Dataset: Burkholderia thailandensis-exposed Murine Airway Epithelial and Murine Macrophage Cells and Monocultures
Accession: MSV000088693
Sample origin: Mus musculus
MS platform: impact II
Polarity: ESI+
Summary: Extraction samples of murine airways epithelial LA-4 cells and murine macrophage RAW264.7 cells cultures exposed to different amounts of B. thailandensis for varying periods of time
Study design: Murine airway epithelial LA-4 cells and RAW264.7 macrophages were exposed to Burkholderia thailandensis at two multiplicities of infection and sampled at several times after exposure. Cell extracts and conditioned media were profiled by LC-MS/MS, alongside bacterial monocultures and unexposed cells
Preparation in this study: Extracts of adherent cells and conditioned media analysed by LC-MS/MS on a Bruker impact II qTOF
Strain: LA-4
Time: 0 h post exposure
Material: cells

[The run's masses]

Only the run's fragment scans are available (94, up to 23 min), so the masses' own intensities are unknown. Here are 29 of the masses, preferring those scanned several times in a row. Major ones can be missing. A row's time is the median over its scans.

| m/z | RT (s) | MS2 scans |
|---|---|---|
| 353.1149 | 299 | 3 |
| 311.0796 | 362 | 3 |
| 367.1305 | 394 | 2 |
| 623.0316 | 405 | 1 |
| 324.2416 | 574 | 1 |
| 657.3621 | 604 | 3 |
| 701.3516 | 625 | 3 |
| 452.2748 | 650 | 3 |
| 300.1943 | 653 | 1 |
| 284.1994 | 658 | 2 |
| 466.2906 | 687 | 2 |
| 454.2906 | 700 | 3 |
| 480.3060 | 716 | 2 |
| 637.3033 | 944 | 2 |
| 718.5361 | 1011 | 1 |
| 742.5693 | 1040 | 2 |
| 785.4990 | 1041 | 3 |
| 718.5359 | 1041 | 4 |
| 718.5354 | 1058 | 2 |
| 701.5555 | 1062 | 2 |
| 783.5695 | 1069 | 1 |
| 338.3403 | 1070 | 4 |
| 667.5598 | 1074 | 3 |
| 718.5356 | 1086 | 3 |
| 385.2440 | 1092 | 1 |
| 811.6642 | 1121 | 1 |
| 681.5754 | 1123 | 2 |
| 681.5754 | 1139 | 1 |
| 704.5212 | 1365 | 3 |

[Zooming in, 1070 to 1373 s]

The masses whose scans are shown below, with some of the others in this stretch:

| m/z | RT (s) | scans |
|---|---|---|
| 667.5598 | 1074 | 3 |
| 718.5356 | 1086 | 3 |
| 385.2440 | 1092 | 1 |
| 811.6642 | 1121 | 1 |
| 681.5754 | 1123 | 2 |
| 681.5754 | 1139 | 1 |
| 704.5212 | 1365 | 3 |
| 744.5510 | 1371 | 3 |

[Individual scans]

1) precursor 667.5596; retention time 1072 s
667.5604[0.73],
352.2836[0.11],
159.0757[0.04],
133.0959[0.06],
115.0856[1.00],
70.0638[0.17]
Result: Ion formula probably C39H75N2O6+. Confidence 0.67. Class: Carboxylic acids and derivatives.
Peak assignments: m/z 667.5604 C39H75N2O6+ (precursor); m/z 352.2836 C21H38NO3+; m/z 133.0959 C5H13N2O2+; m/z 115.0856 C5H11N2O+; m/z 70.0638 C4H8N+

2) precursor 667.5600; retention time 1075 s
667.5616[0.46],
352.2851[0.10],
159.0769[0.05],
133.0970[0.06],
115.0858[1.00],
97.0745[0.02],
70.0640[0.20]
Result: Ion formula probably C39H75N2O6+. Confidence 0.67. Class: Carboxylic acids and derivatives.
Peak assignments: m/z 667.5616 C39H75N2O6+ (precursor); m/z 352.2851 C21H38NO3+; m/z 159.0769 C6H11N2O3+; m/z 133.0970 C5H13N2O2+; m/z 115.0858 C5H11N2O+; m/z 70.0640 C4H8N+

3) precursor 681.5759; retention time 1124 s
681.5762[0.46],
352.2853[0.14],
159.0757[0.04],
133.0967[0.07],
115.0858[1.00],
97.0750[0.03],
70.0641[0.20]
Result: [M+H]+ of C40H76N2O6; a weak lead is CCCCCCCCCCCCCC(CC(=O)NC(CCCN)C(=O)O)OC(=O)CC(O)CCCCCCCC1CC1CCCCCC or something close to it. Confidence 0.51. Class: Carboxylic acids and derivatives.
Peak assignments: m/z 681.5762 C40H77N2O6+ (precursor); m/z 352.2853 C21H38NO3+; m/z 159.0757 C6H11N2O3+; m/z 133.0967 C5H13N2O2+; m/z 115.0858 C5H11N2O+; m/z 70.0641 C4H8N+

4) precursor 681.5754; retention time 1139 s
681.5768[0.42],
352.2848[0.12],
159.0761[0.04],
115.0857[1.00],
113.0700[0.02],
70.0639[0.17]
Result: [M+H]+ of C40H76N2O6; a weak lead is CCCCCCCCCCCCCC(CC(=O)NC(CCCN)C(=O)O)OC(=O)CC(O)CCCCCCCC1CC1CCCCCC or something close to it. Confidence 0.51. Class: Carboxylic acids and derivatives.
Peak assignments: m/z 681.5768 C40H77N2O6+ (precursor); m/z 352.2848 C21H38NO3+; m/z 159.0761 C6H11N2O3+; m/z 115.0857 C5H11N2O+; m/z 70.0639 C4H8N+

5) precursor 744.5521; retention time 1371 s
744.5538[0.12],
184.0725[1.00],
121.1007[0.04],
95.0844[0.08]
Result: Ion C41H79NO8P+, likely [M+H]+ of C41H78NO8P; structure open. Confidence 0.93. Class: Glycerophospholipids.
Peak assignments: m/z 744.5538 C41H79NO8P+ (precursor); m/z 184.0725 C5H15NO4P+; m/z 121.1007 C9H13+; m/z 95.0844 C7H11+

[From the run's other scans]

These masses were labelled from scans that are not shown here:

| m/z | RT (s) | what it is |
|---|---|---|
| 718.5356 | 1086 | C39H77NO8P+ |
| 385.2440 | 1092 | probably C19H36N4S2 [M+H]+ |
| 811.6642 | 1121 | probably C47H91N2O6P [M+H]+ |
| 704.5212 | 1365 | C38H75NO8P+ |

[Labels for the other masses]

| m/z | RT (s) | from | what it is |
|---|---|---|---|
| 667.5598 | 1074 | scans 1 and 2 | tentatively C39H75N2O6+ |
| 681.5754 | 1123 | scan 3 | tentatively CCCCCCCCCCCCCC(CC(=O)NC(CCCN)C(=O)O)OC(=O)CC(O)CCCCCCCC1CC1CCCCCC or an isomer, C40H76N2O6 [M+H]+ |
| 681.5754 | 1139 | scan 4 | tentatively CCCCCCCCCCCCCC(CC(=O)NC(CCCN)C(=O)O)OC(=O)CC(O)CCCCCCCC1CC1CCCCCC or an isomer, C40H76N2O6 [M+H]+ |
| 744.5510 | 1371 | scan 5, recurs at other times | probably C41H78NO8P [M+H]+ (perhaps background, or a peak's tail) |